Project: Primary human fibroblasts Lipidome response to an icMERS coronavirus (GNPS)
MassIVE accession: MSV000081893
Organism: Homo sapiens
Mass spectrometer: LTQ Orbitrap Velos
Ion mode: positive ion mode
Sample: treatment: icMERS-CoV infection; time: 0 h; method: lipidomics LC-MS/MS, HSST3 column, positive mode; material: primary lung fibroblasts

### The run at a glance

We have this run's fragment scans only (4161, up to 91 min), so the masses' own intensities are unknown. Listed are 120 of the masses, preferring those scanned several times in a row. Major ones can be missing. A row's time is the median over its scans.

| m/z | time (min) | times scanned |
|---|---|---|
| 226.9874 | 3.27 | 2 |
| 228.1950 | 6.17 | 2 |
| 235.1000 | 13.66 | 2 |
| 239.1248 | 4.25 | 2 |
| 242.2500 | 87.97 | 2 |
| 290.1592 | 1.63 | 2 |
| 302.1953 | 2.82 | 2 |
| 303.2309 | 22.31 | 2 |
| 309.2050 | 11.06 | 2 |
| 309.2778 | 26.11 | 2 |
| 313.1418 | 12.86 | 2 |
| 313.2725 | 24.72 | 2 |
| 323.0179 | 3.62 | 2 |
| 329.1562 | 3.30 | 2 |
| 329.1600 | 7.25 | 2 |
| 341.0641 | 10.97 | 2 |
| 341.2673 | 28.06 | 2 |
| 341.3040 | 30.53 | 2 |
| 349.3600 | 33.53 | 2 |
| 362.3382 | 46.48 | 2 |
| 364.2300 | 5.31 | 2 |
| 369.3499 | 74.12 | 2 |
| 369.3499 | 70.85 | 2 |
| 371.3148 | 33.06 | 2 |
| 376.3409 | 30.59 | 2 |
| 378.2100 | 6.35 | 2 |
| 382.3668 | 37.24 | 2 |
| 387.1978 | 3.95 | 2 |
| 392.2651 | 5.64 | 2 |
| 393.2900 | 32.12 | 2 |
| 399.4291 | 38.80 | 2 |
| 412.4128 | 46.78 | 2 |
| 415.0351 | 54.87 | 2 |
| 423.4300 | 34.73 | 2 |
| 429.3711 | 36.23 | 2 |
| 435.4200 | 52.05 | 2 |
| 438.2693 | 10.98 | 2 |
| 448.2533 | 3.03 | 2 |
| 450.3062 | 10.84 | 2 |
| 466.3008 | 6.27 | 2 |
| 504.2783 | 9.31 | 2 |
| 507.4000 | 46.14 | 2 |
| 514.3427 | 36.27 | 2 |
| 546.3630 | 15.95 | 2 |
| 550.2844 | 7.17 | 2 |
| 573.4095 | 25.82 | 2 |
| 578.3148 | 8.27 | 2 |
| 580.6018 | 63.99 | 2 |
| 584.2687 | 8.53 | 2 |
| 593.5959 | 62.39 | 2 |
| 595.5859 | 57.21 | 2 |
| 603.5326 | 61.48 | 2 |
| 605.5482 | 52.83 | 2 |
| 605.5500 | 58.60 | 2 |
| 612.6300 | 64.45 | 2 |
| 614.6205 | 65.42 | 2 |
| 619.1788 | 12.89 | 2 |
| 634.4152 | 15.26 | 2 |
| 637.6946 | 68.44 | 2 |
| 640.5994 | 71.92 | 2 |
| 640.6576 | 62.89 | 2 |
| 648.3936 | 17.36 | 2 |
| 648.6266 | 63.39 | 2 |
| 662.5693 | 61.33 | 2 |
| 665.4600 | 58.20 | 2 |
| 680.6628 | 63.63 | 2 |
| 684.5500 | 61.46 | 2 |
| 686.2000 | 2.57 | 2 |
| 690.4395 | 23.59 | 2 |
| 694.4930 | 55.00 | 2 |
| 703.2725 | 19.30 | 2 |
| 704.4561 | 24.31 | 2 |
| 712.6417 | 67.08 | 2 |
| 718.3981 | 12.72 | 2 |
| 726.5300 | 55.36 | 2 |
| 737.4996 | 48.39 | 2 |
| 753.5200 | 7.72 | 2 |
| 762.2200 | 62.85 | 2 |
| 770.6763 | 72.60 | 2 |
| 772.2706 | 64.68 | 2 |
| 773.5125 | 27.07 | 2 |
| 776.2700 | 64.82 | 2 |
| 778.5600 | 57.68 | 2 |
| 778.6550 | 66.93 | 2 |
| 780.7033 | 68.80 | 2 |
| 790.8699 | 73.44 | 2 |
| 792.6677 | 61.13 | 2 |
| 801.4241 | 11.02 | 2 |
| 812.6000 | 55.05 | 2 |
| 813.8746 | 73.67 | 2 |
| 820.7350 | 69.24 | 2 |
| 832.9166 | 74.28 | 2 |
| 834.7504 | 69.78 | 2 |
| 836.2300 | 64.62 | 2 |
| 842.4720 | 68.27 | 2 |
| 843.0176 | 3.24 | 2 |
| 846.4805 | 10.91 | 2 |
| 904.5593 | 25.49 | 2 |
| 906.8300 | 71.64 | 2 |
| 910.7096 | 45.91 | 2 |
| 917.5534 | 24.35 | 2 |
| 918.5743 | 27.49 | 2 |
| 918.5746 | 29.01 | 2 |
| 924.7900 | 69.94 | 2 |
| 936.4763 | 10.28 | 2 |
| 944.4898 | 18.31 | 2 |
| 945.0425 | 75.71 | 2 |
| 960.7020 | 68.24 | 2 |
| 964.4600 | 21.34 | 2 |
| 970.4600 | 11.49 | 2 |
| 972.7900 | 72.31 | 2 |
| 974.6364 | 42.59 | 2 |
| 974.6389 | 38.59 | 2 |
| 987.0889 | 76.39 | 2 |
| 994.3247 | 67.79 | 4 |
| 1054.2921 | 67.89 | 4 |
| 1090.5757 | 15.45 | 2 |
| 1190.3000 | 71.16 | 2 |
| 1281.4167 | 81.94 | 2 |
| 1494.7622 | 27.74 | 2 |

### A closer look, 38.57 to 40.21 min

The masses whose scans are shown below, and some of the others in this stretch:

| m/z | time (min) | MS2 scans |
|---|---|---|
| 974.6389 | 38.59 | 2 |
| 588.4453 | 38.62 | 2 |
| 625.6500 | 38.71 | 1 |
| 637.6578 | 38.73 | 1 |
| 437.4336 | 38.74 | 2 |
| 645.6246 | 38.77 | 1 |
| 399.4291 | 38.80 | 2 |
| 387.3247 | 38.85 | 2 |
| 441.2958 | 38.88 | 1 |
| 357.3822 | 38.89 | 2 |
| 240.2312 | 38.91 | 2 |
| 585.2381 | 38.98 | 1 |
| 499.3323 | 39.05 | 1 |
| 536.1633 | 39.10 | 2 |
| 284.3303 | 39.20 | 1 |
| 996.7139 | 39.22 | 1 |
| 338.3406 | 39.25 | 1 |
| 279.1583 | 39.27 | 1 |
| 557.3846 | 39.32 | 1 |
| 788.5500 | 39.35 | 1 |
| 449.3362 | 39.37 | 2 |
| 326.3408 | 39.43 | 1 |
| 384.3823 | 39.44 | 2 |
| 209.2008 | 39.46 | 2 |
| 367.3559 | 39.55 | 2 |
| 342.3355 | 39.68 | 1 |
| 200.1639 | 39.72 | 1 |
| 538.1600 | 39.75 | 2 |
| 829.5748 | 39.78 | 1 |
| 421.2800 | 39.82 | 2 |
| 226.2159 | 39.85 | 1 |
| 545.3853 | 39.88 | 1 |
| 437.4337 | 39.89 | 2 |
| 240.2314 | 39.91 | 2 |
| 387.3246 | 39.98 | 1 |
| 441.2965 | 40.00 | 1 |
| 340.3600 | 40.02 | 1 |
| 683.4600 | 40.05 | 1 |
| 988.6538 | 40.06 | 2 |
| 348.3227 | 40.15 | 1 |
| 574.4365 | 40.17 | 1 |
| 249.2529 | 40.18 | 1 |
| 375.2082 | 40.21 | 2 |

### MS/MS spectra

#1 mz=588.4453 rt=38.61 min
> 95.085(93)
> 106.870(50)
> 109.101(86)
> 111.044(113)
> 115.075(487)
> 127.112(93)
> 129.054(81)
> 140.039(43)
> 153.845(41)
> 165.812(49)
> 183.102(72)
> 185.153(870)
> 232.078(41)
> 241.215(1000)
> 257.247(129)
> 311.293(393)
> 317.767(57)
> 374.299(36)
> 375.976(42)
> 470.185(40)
Tentative formulas, best first: C32H62NO8+, score 0.58. If C32H62NO8+: peaks explained: 311.293 C20H39O2+, 257.247 C16H33O2+, 241.215 C15H29O2+, 185.153 C11H21O2+, 183.102 C10H15O3+, 129.054 C6H9O3+, 127.112 C8H15O+, 115.075 C6H11O2+, 111.044 C6H7O2+, 109.101 C8H13+, 95.085 C7H11+.

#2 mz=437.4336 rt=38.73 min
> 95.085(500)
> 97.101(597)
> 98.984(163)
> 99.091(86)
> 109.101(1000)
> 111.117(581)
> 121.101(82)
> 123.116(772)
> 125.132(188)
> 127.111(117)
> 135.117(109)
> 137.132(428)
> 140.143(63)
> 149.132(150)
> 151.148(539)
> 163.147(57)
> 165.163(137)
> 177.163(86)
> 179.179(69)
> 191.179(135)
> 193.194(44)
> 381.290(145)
Ion C29H57O2+, likely [M+H]+ of C29H56O2; structure open.
Peak assignments:
- 193.194 = C14H25+
- 191.179 = C14H23+
- 179.179 = C13H23+
- 177.163 = C13H21+
- 165.163 = C12H21+
- 163.147 = C12H19+
- 151.148 = C11H19+
- 149.132 = C11H17+
- 137.132 = C10H17+
- 135.117 = C10H15+
- 127.111 = C8H15O+
- 125.132 = C9H17+
- 123.116 = C9H15+
- 121.101 = C9H13+
- 111.117 = C8H15+
- 109.101 = C8H13+
- 97.101 = C7H13+
- 95.085 = C7H11+

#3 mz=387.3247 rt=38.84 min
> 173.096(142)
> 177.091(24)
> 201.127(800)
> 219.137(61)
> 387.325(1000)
Tentative composition C26H43O2+.
Peak assignments:
- 387.325 = precursor
- 219.137 = C14H19O2+ (C12H24 lost)
- 201.127 = C14H17O+ (C12H26O lost)
- 173.096 = C12H13O+

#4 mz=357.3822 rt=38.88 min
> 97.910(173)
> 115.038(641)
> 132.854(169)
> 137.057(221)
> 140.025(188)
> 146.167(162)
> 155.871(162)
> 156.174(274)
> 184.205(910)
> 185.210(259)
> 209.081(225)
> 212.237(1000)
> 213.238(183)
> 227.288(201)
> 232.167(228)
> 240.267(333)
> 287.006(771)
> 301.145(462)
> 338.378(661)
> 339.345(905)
Low-mass fragments fit 156.174 C10H22N+, 115.038 C5H7O3+.

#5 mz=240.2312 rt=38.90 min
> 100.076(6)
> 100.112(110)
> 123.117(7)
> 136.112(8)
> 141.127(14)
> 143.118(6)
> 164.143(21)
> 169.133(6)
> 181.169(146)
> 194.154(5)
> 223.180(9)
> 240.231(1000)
Tentative composition C15H30NO+.

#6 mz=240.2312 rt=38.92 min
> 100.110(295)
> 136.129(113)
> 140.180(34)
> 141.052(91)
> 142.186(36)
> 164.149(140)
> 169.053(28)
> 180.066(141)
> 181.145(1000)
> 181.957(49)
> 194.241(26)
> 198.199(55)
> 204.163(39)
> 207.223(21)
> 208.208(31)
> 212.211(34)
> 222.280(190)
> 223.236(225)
Tentative composition C15H30NO+. Much of the strong signal is not assigned to this ion.

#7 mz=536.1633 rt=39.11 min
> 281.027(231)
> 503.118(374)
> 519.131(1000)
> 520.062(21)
Reads as siloxane background ion. A better scan would help confirm this.

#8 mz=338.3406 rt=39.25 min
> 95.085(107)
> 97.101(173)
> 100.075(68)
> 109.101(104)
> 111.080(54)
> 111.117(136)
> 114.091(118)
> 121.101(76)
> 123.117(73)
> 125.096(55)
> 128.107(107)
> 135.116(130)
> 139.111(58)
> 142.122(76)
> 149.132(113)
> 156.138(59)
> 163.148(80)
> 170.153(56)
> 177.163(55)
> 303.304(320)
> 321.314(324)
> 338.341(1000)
Ion C22H44NO+, likely [M+H]+ of C22H43NO; structure open.
Peak assignments:
- 338.341 = precursor
- 321.314 = C22H41O+ (NH3 lost)
- 303.304 = C22H39+ (H2O + NH3 lost)
- 177.163 = C13H21+
- 170.153 = C10H20NO+ (C12H24 lost)
- 163.148 = C12H19+
- 156.138 = C9H18NO+ (C13H26 lost)
- 149.132 = C11H17+
- 142.122 = C8H16NO+ (C14H28 lost)
- 139.111 = C9H15O+ (C13H29N lost)
- 135.116 = C10H15+
- 128.107 = C7H14NO+
- 125.096 = C8H13O+
- 123.117 = C9H15+
- 121.101 = C9H13+
- 114.091 = C6H12NO+
- 111.117 = C8H15+
- 111.080 = C7H11O+
- 109.101 = C8H13+
- 100.075 = C5H10NO+
- 97.101 = C7H13+
- 95.085 = C7H11+

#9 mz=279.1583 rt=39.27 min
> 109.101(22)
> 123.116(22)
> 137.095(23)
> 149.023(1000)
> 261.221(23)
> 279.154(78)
[M+H]+ of Dibutyl phthalate (C16H22O4); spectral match. CCCCOC(=O)c1ccccc1C(=O)OCCCC A positional isomer or stereoisomer could give the same spectrum.
Peak assignments:
- 149.023 = C8H5O3+ (C8H18O lost)
- 137.095 = C9H13O+ (C7H10O3 lost)
- 123.116 = C9H15+ (C7H8O4 lost)
- 109.101 = C8H13+ (C8H10O4 lost)

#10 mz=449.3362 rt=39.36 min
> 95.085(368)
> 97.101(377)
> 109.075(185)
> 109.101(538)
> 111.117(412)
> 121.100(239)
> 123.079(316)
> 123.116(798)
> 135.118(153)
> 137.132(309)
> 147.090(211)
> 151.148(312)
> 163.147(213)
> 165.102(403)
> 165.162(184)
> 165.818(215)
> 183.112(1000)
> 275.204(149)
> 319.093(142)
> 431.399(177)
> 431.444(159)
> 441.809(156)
Tentative formulas, best first: C26H45N2O4+, score 0.47. Low-mass fragments fit 163.147 C12H19+, 151.148 C11H19+, 137.132 C10H17+, 123.116 C9H15+, 121.100 C9H13+, 111.117 C8H15+, 109.101 C8H13+, 109.075 C6H9N2+, 97.101 C7H13+, 95.085 C7H11+.

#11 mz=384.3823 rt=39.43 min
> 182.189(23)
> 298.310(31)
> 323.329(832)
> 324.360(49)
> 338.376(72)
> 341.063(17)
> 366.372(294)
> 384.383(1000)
Ion C24H50NO2+, likely [M+H]+ of C24H49NO2; structure open.
Candidates for C24H49NO2 [M+H]+, with the chance of each:
- NAE 22:0, CCCCCCCCCCCCCCCCCCCCCC(=O)NCCO: 29%
- other: 71%
Peak assignments:
- 384.383 = precursor
- 366.372 = C24H48NO+ (H2O lost)
- 338.376 = C23H48N+ (CH2O2 lost)
- 324.360 = C22H46N+ (C2H4O2 lost)
- 323.329 = C22H43O+ (C2H7NO lost)

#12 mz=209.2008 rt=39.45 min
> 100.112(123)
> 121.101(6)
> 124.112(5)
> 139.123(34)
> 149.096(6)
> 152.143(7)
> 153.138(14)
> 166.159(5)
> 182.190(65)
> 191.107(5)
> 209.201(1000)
Ion C13H25N2+, likely [M+H]+ of C13H24N2; structure open.
Peak assignments:
- 209.201 = precursor
- 182.190 = C12H24N+ (HCN lost)
- 166.159 = C11H20N+ (C2H5N lost)
- 153.138 = C9H17N2+ (C4H8 lost)
- 152.143 = C10H18N+ (C3H7N lost)
- 139.123 = C8H15N2+ (C5H10 lost)
- 124.112 = C8H14N+ (C5H11N lost)
- 121.101 = C9H13+ (C4H12N2 lost)
- 100.112 = C6H14N+ (C7H11N lost)

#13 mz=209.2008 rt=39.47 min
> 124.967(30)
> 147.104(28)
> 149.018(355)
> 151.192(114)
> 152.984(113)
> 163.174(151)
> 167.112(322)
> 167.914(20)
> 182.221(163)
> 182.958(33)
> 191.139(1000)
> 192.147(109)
The ion is C13H25N2+. A better scan would help confirm this. Much of the strong signal is not assigned to this ion.

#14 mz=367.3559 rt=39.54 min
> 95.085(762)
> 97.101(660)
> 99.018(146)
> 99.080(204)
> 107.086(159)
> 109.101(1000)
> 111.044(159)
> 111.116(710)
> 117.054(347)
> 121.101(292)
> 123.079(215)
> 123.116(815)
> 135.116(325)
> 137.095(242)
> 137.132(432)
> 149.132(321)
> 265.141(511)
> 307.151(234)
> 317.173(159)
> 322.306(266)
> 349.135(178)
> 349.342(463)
Ion C24H47O2+, likely [M+H]+ of C24H46O2; structure open.
Peak assignments:
- 149.132 = C11H17+
- 137.132 = C10H17+
- 137.095 = C9H13O+
- 135.116 = C10H15+
- 123.116 = C9H15+
- 123.079 = C8H11O+
- 121.101 = C9H13+
- 111.116 = C8H15+
- 109.101 = C8H13+
- 107.086 = C8H11+
- 99.080 = C6H11O+
- 97.101 = C7H13+
- 95.085 = C7H11+

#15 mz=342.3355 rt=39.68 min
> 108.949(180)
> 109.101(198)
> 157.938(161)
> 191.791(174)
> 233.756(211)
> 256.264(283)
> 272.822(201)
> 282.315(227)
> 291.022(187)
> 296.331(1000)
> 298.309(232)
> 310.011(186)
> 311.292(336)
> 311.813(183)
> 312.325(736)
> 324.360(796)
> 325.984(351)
Tentative composition C21H44NO2+. A better scan would help confirm this.
Peak assignments:
- 312.325 = C20H42NO+ (CH2O lost)
- 311.292 = C20H39O2+ (CH5N lost)
- 298.309 = C19H40NO+ (C2H4O lost)
- 296.331 = C20H42N+ (CH2O2 lost)
- 282.315 = C19H40N+ (C2H4O2 lost)
- 256.264 = C16H34NO+ (C5H10O lost)
- 109.101 = C8H13+

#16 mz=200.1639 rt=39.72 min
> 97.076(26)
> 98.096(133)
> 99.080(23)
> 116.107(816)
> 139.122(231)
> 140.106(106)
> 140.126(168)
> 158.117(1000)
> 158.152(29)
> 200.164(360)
Ion C11H22NO2+, likely [M+H]+ of C11H21NO2; structure open.
Peak assignments:
- 200.164 = precursor
- 158.117 = C8H16NO2+ (C3H6 lost)
- 140.106 = C8H14NO+ (C3H8O lost)
- 116.107 = C6H14NO+ (C5H8O lost)
- 98.096 = C6H12N+ (C5H10O2 lost)

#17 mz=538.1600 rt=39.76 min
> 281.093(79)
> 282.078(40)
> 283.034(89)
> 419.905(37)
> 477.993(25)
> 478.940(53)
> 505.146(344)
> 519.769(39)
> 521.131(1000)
Unknown.

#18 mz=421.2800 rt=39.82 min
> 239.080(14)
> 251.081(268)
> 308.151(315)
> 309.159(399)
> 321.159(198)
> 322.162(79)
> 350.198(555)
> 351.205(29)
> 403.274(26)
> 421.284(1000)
Ion C27H37N2O2+, likely [M+H]+ of C27H36N2O2; structure open.
Candidates for C27H36N2O2 [M+H]+, with the chance of each:
- CCCCCCCCNc1ccc(NCCCCC)c2c1C(=O)c1ccccc1C2=O (in silico): 16%
- CCCCC(CC)CNc1ccc(NCCC(C)C)c2c1C(=O)c1ccccc1C2=O: 12%
- other: 72%
Peak assignments:
- 421.284 = precursor
- 403.274 = C27H35N2O+ (H2O lost)
- 351.205 = C22H27N2O2+ (C5H10 lost)
- 350.198 = C22H26N2O2+•
- 321.159 = C20H21N2O2+ (C7H16 lost)
- 309.159 = C19H21N2O2+ (C8H16 lost)
- 308.151 = C19H20N2O2+•
- 251.081 = C15H11N2O2+ (C12H26 lost)

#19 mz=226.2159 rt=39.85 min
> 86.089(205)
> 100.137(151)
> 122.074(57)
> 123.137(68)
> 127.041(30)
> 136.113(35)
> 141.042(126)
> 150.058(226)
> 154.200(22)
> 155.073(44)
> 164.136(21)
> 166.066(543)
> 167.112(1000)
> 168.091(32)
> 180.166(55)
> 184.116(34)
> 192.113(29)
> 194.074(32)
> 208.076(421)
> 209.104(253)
Tentative composition C14H28NO+. A better scan would help confirm this. Much of the strong signal is not assigned to this ion.

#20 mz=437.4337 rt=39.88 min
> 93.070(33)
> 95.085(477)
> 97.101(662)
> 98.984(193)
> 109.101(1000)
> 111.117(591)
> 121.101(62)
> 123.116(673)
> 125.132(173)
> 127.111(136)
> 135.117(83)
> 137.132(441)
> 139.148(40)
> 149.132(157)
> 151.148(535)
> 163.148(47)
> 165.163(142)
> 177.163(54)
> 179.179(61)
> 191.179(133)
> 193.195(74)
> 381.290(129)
Ion C29H57O2+, likely [M+H]+ of C29H56O2; structure open.
Peak assignments:
- 193.195 = C14H25+
- 191.179 = C14H23+
- 179.179 = C13H23+
- 177.163 = C13H21+
- 165.163 = C12H21+
- 163.148 = C12H19+
- 151.148 = C11H19+
- 149.132 = C11H17+
- 137.132 = C10H17+
- 135.117 = C10H15+
- 127.111 = C8H15O+
- 125.132 = C9H17+
- 123.116 = C9H15+
- 121.101 = C9H13+
- 111.117 = C8H15+
- 109.101 = C8H13+
- 97.101 = C7H13+
- 95.085 = C7H11+

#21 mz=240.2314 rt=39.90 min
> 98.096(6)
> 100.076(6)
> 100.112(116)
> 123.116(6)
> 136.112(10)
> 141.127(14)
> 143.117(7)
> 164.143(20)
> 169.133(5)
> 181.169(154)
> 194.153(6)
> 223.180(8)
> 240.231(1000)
Tentative composition C15H30NO+.

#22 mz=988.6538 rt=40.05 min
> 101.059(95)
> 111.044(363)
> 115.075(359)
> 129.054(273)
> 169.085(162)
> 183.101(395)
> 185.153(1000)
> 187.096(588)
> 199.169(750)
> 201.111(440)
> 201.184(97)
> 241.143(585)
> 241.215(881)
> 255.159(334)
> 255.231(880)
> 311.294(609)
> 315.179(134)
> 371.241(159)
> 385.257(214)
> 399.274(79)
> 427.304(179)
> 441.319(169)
No confident match or formula.

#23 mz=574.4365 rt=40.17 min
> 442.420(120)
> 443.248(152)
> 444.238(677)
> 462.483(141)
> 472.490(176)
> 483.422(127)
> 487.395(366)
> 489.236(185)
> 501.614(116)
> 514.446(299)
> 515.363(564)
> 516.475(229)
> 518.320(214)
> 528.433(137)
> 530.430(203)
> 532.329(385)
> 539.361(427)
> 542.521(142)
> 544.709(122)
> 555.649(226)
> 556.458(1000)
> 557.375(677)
Precursor loses CH2O2 to 528.433, C3H9N to 515.363.

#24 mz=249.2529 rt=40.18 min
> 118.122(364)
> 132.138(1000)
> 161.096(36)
Low-mass fragments fit 132.138 C7H18NO+, 118.122 C6H16NO+.

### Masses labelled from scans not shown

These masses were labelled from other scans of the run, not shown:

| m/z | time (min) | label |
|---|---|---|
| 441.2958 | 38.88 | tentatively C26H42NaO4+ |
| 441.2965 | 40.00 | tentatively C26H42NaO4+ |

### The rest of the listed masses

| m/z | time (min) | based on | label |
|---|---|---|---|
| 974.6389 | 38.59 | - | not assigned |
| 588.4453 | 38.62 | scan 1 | not assigned |
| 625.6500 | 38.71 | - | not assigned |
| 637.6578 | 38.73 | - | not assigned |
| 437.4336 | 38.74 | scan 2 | probably C29H56O2 [M+H]+ |
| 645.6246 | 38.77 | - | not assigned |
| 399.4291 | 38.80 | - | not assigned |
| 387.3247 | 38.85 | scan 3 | tentatively C26H43O2+ |
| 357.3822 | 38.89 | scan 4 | not assigned |
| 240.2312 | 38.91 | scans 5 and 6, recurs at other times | tentatively C15H30NO+ (perhaps background, or a peak's tail) |
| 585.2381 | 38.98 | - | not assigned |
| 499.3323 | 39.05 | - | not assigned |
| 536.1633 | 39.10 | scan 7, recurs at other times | probably a siloxane background ion (perhaps background, or a peak's tail) |
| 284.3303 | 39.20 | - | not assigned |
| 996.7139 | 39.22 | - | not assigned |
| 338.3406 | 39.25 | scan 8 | probably C22H43NO [M+H]+ |
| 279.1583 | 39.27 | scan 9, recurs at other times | putatively Dibutyl phthalate or an isomer, C16H22O4 [M+H]+, usually a lab contaminant (perhaps background, or a peak's tail) |
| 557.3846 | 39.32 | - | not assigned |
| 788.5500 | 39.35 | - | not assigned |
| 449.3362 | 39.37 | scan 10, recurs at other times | not assigned (perhaps background, or a peak's tail) |
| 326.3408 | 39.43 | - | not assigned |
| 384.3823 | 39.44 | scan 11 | probably C24H49NO2 [M+H]+ |
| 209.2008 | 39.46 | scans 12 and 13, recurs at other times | probably C13H24N2 [M+H]+ (perhaps background, or a peak's tail) |
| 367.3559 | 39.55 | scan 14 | probably C24H46O2 [M+H]+ |
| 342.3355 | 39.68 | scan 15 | tentatively C21H44NO2+ |
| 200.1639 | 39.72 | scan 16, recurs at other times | probably C11H21NO2 [M+H]+ (perhaps background, or a peak's tail) |
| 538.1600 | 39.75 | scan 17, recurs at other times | not assigned (perhaps background, or a peak's tail) |
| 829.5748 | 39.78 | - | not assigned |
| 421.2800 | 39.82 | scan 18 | probably C27H36N2O2 [M+H]+ |
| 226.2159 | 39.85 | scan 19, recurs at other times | tentatively C14H28NO+ (the spectrum may be mixed) (perhaps background, or a peak's tail) |
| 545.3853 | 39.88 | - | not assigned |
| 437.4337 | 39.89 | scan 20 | probably C29H56O2 [M+H]+ |
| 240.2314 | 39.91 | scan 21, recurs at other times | tentatively C15H30NO+ (perhaps background, or a peak's tail) |
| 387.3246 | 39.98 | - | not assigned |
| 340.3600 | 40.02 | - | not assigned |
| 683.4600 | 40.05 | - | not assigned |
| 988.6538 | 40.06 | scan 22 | not assigned |
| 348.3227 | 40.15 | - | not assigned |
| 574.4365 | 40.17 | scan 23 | not assigned |
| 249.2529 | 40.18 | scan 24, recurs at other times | not assigned (perhaps background, or a peak's tail) |
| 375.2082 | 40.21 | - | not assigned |